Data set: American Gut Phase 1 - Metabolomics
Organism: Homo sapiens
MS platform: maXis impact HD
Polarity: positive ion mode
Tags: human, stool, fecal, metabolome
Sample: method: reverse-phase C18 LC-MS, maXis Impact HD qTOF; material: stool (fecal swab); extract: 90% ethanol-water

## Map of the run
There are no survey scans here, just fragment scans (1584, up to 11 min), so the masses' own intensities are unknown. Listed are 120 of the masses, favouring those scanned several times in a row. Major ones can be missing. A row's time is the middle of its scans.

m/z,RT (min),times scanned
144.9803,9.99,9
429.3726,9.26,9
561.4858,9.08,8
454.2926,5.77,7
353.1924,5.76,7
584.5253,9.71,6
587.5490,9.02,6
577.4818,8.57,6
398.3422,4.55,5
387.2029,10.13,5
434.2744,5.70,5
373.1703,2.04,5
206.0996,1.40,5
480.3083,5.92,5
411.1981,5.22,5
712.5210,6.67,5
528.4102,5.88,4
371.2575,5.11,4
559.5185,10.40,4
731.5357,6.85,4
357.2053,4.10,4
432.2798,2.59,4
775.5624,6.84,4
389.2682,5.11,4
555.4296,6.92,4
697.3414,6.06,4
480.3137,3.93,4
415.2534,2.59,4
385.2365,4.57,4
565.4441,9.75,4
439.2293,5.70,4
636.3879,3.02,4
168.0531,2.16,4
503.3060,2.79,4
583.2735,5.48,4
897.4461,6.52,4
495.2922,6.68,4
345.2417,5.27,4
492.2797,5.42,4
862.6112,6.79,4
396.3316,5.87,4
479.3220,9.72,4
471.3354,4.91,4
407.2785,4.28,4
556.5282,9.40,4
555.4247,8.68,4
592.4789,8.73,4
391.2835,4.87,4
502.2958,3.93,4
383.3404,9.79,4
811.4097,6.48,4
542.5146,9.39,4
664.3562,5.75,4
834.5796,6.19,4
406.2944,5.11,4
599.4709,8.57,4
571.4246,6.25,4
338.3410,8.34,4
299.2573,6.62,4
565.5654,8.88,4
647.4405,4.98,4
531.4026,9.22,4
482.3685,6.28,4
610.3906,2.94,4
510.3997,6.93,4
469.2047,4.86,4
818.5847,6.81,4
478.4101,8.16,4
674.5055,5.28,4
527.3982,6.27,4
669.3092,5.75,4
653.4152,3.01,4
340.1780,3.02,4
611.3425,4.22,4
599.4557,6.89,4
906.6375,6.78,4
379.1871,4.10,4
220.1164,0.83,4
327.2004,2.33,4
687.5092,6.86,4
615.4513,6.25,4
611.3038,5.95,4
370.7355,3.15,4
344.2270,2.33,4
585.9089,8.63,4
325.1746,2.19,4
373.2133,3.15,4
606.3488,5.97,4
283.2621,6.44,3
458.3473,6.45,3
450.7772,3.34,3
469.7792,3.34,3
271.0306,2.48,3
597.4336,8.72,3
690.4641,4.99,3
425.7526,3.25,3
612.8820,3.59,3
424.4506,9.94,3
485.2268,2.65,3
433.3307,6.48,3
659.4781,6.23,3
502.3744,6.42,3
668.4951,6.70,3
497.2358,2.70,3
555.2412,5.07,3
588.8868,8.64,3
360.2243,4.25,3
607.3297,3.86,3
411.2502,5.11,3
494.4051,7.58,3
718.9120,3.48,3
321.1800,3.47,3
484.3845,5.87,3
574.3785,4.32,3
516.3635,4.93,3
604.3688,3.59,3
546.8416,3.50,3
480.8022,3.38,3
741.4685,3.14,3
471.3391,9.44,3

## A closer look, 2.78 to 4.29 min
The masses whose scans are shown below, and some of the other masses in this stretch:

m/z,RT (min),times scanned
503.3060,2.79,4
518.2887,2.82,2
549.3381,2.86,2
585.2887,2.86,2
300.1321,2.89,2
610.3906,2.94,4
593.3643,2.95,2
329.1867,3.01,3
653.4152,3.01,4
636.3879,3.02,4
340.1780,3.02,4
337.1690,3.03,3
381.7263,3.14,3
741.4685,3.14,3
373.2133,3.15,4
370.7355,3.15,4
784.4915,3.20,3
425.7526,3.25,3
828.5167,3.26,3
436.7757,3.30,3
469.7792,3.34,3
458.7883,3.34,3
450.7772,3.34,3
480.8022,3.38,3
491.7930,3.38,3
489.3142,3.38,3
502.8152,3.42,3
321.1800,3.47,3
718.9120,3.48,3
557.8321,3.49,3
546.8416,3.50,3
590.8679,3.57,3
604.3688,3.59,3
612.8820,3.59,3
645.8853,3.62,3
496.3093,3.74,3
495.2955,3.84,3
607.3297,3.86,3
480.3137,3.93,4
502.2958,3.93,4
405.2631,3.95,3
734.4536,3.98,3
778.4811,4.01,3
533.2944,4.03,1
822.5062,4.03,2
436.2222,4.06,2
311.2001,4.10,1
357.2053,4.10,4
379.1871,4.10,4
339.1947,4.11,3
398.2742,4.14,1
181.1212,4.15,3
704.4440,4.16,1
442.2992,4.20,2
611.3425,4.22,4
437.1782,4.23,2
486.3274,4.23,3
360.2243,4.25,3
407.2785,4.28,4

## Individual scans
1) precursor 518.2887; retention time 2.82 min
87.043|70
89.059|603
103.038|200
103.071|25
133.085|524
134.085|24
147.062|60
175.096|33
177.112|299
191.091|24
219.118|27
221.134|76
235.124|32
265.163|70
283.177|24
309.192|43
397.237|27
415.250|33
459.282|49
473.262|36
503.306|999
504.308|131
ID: Fragments with one fitting formula: 103.038 C4H7O3+, 89.059 C4H9O2+, 87.043 C4H7O2+.

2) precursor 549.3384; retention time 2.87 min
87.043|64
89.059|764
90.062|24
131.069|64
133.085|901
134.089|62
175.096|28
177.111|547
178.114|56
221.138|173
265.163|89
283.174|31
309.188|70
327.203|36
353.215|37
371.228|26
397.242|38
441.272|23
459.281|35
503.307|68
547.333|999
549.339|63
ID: Fragments with one fitting formula: 89.059 C4H9O2+, 87.043 C4H7O2+.

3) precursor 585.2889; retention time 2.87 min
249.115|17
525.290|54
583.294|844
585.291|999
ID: Ion formula probably C24H50KO13+. A better scan would help confirm this.

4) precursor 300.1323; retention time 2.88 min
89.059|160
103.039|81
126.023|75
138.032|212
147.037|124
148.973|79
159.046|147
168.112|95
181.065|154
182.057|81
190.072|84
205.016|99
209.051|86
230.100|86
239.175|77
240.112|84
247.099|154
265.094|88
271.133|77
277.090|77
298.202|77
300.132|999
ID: Ion formula probably C11H19ClN7O+. A better scan would help confirm this.

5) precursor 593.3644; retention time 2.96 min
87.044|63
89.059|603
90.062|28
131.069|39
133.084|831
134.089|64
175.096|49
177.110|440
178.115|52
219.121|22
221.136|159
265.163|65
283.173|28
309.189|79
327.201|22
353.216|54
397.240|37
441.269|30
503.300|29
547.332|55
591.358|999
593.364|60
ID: Fragments with one fitting formula: 89.059 C4H9O2+, 87.044 C4H7O2+.

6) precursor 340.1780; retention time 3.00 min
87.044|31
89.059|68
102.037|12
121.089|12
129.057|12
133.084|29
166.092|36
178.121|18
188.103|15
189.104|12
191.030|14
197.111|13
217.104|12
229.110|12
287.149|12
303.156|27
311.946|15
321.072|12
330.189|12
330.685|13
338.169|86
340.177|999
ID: Fragments with one fitting formula: 89.059 C4H9O2+, 87.044 C4H7O2+.

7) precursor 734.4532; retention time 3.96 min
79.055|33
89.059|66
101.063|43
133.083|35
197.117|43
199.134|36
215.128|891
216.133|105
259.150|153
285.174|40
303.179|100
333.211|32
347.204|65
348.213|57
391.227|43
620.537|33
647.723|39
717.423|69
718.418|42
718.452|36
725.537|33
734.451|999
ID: C33H68NO16+; most likely C33H64O16 as [M+NH4]+. No structure assigned.
Chance of each structure for C33H64O16 [M+NH4]+:
O=C(O)CCCCCCCC(=O)OCCOCCOCCOCCOCCOCCOCCOCCOCCOCCOCCOCCO (in silico) 19%
something else 81%
Fragment ions:
89.059 C4H9O2+
197.117 C11H17O3+
199.134 C11H19O3+
215.128 C11H19O4+
303.179 C15H27O6+
347.204 C17H31O7+
391.227 C26H31O3+
717.423 C33H65O16+
718.418 C32H64NO16+
734.451 precursor

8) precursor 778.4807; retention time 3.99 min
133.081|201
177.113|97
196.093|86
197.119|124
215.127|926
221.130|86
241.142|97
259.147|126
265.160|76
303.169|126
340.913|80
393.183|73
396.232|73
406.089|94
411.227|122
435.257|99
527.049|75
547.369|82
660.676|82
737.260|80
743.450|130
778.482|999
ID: C35H72NO17+; most likely C35H68O17 as [M+NH4]+. No structure assigned. A better scan would help confirm this.
Chance of each structure for C35H68O17 [M+NH4]+:
O=C(O)CCCCCCCC(=O)OCCOCCOCCOCCOCCOCCOCCOCCOCCOCCOCCOCCOCCO (in silico) 18%
something else 82%
Fragment ions:
177.113 C8H17O4+
197.119 C14H15N+•
215.127 C11H19O4+
241.142 C13H21O4+
259.147 C20H19+
393.183 C28H25O2+
396.232 C28H30NO+
778.482 precursor

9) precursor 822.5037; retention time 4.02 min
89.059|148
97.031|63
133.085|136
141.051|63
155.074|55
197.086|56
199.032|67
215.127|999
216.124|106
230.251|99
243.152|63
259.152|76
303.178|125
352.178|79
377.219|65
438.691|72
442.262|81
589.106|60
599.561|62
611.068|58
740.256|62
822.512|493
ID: C37H76NO18+; most likely C37H72O18 as [M+NH4]+. No structure assigned. A better scan would help confirm this.
Chance of each structure for C37H72O18 [M+NH4]+:
O=C(O)CCCCCCCC(=O)OCCOCCOCCOCCOCCOCCOCCOCCOCCOCCOCCOCCOCCOCCO (in silico) 16%
something else 84%
Fragment ions:
133.085 C6H13O3+
215.127 C11H19O4+
442.262 C19H40NO10+
822.512 precursor

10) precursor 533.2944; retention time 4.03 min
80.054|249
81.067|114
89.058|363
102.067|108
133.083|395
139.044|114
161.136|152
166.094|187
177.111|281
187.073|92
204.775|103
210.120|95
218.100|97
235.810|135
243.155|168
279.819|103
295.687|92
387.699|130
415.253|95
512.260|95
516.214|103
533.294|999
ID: Ion formula probably C26H45O11+. A better scan would help confirm this. Some main peaks are unassigned, so the spectrum may be mixed.

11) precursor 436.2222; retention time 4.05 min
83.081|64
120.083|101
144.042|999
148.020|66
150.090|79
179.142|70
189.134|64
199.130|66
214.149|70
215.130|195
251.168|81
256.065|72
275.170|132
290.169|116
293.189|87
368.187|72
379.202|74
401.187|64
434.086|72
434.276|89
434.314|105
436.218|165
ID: C25H30N3O4+; most likely C25H29N3O4 as [M+H]+. No structure assigned.
Chance of each structure for C25H29N3O4 [M+H]+:
Milveterol, O=CNc1cc(C(O)CNCCc2ccc(NCC(O)c3ccccc3)cc2)ccc1O 7%
Cc1ccccc1OCC(=O)NCC1CC(CO)CN(C(=O)c2cccc3cc[nH]c23)C1 5%
something else 88%
Fragment ions:
150.090 C9H12NO+
179.142 C12H19O+
215.130 C14H17NO+•
293.189 C21H25O+
368.187 C22H26NO4+
379.202 C23H27N2O3+
401.187 C25H25N2O3+
436.218 precursor

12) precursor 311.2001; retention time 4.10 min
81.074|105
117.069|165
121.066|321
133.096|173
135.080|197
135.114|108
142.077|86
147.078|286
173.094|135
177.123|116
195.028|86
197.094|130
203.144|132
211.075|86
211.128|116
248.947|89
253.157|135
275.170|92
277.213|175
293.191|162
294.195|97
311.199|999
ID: Composition C21H27O2+; not identified further. Possibly formed in the source.

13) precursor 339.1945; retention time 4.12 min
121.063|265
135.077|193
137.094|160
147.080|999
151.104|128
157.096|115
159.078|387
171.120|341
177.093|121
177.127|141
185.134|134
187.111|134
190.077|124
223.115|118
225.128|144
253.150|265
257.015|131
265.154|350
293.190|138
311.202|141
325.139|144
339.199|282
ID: Ion formula probably C22H27O3+. Some main peaks are unassigned, so the spectrum may be mixed.

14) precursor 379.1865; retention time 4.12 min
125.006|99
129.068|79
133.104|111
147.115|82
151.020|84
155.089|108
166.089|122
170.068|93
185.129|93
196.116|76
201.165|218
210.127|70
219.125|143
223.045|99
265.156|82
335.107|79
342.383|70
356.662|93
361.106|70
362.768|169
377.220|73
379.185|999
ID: Ion formula probably C22H28NaO4+. This ion alone may not settle the call.

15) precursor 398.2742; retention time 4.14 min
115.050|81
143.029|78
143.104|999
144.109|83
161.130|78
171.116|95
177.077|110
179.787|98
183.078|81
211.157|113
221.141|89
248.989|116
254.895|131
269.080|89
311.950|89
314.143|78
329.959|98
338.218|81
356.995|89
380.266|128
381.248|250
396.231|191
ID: Ion formula probably C18H40NO8+. A better scan would help confirm this. Some main peaks are unassigned, so the spectrum may be mixed.

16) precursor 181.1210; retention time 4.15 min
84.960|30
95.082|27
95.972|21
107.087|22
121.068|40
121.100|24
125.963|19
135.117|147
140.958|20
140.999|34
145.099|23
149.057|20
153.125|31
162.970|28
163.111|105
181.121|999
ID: Composition C11H17O2+; not identified further. A better scan would help confirm this.

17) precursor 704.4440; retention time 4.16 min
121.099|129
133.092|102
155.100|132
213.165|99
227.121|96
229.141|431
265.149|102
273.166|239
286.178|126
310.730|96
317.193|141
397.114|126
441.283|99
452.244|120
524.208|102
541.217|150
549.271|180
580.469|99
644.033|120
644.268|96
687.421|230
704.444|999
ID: Ion formula probably C32H66NO15+. A better scan would help confirm this.

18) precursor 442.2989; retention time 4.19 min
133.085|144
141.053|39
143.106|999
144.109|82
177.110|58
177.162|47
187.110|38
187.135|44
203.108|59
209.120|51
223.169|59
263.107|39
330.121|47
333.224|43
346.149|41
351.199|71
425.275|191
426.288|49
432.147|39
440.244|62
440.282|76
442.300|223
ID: Tentatively CCCCCC(=O)OCCOCCOCCOCCOCCOCCOCCO (C20H40O9, [M+NH4]+). A better scan would help confirm this.
Chance of each structure for C20H40O9 [M+NH4]+:
CCCCCC(=O)OCCOCCOCCOCCOCCOCCOCCO 52%
something else 48%
Fragment ions:
133.085 C6H13O3+
143.106 C8H15O2+
223.169 C14H23O2+
425.275 C20H41O9+
442.300 precursor

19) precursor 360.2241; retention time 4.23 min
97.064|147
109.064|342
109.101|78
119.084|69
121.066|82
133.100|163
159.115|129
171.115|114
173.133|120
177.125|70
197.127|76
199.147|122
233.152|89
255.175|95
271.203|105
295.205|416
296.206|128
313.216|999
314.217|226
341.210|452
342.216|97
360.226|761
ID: Fragments with one fitting formula: 173.133 C13H17+, 133.100 C10H13+, 109.101 C8H13+.

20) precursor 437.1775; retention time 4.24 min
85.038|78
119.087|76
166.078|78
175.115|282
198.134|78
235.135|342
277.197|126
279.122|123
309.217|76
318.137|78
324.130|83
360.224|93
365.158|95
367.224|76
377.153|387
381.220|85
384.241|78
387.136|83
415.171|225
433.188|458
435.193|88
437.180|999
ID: Ion formula probably C20H30NaO9+. A better scan would help confirm this.

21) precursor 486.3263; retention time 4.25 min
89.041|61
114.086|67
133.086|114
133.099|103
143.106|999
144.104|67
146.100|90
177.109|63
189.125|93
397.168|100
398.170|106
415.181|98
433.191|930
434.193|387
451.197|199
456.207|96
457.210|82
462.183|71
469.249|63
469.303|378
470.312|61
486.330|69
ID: Composition C22H48NO10+; not identified further. A better scan would help confirm this. Some main peaks are unassigned, so the spectrum may be mixed.

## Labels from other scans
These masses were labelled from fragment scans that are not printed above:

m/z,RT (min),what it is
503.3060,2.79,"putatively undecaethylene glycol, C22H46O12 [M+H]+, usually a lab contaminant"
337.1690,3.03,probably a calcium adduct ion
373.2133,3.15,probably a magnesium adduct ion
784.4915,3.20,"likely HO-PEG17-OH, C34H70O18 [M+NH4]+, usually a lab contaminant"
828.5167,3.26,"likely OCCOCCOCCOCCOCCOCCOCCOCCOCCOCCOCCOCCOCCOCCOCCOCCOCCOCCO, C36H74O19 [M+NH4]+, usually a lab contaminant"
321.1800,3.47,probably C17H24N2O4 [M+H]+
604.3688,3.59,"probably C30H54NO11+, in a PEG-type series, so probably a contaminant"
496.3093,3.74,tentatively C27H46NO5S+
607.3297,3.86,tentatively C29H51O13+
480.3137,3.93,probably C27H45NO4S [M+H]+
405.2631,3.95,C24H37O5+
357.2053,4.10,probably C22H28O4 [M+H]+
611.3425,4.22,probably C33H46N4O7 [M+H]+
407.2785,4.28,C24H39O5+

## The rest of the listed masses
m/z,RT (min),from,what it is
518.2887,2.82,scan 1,unknown
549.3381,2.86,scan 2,unknown
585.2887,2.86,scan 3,"tentatively C24H50KO13+, in a PEG-type series, so probably a contaminant"
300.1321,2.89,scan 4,tentatively C11H19ClN7O+
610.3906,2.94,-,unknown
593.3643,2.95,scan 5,unknown
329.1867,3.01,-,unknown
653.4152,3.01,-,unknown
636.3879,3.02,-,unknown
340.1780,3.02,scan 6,unknown
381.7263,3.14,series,"probably a PEG-type polymer or detergent, one of a series with steps of C2H4O"
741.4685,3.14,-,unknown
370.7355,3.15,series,"probably a PEG-type polymer or detergent, one of a series with steps of C2H4O"
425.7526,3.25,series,"probably a PEG-type polymer or detergent, one of a series with steps of C2H4O"
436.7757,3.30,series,"probably a PEG-type polymer or detergent, one of a series with steps of C2H4O"
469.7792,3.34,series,"probably a PEG-type polymer or detergent, one of a series with steps of C2H4O"
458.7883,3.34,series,"probably a PEG-type polymer or detergent, one of a series with steps of C2H4O"
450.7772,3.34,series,"probably a PEG-type polymer or detergent, one of a series with steps of C2H4O"
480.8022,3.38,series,"probably a PEG-type polymer or detergent, one of a series with steps of C2H4O"
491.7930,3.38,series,"probably a PEG-type polymer or detergent, one of a series with steps of C2H4O"
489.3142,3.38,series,"probably a PEG-type polymer or detergent, one of a series with steps of C2H4O"
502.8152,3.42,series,"probably a PEG-type polymer or detergent, one of a series with steps of C2H4O"
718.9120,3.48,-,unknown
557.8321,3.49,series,"probably a PEG-type polymer or detergent, one of a series with steps of C2H4O"
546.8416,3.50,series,"probably a PEG-type polymer or detergent, one of a series with steps of C2H4O"
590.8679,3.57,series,"probably a PEG-type polymer or detergent, one of a series with steps of C2H4O"
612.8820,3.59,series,"probably a PEG-type polymer or detergent, one of a series with steps of C2H4O"
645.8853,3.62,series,"probably a PEG-type polymer or detergent, one of a series with steps of C2H4O"
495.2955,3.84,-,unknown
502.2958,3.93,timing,probably [M+Na]+ of the molecule that gives 480.3137 (C27H45NO4S)
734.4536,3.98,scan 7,"probably C33H64O16 [M+NH4]+, in a PEG-type series, so probably a contaminant"
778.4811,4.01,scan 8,"probably C35H68O17 [M+NH4]+, in a PEG-type series, so probably a contaminant"
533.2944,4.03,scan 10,tentatively C26H45O11+ (the spectrum may be mixed)
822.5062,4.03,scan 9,"probably C37H72O18 [M+NH4]+, in a PEG-type series, so probably a contaminant"
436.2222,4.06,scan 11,probably C25H29N3O4 [M+H]+
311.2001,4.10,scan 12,probably C21H27O2+
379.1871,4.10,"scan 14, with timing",probably [M+Na]+ of the molecule that gives 357.2053 (C22H28O4)
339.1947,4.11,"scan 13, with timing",probably [M+H-H2O]+ of the molecule that gives 357.2053 (C22H28O4)
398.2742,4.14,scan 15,"tentatively C18H40NO8+ (the spectrum may be mixed), in a PEG-type series, so probably a contaminant"
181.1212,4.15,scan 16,probably C11H17O2+
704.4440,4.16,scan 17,tentatively C32H66NO15+
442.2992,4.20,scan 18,"tentatively CCCCCC(=O)OCCOCCOCCOCCOCCOCCOCCO, C20H40O9 [M+NH4]+, usually a lab contaminant"
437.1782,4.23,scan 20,tentatively C20H30NaO9+
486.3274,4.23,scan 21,"probably C22H48NO10+ (the spectrum may be mixed), in a PEG-type series, so probably a contaminant"
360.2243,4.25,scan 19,unknown

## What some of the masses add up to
- At 3.93 min, 2 masses probably come from one molecule, C27H45NO4S: 480.3137 [M+H]+ and 502.2958 [M+Na]+.
- At 4.10 min, 3 masses probably come from one molecule, C22H28O4: 357.2053 [M+H]+, 379.1871 [M+Na]+ and 339.1947 [M+H-H2O]+.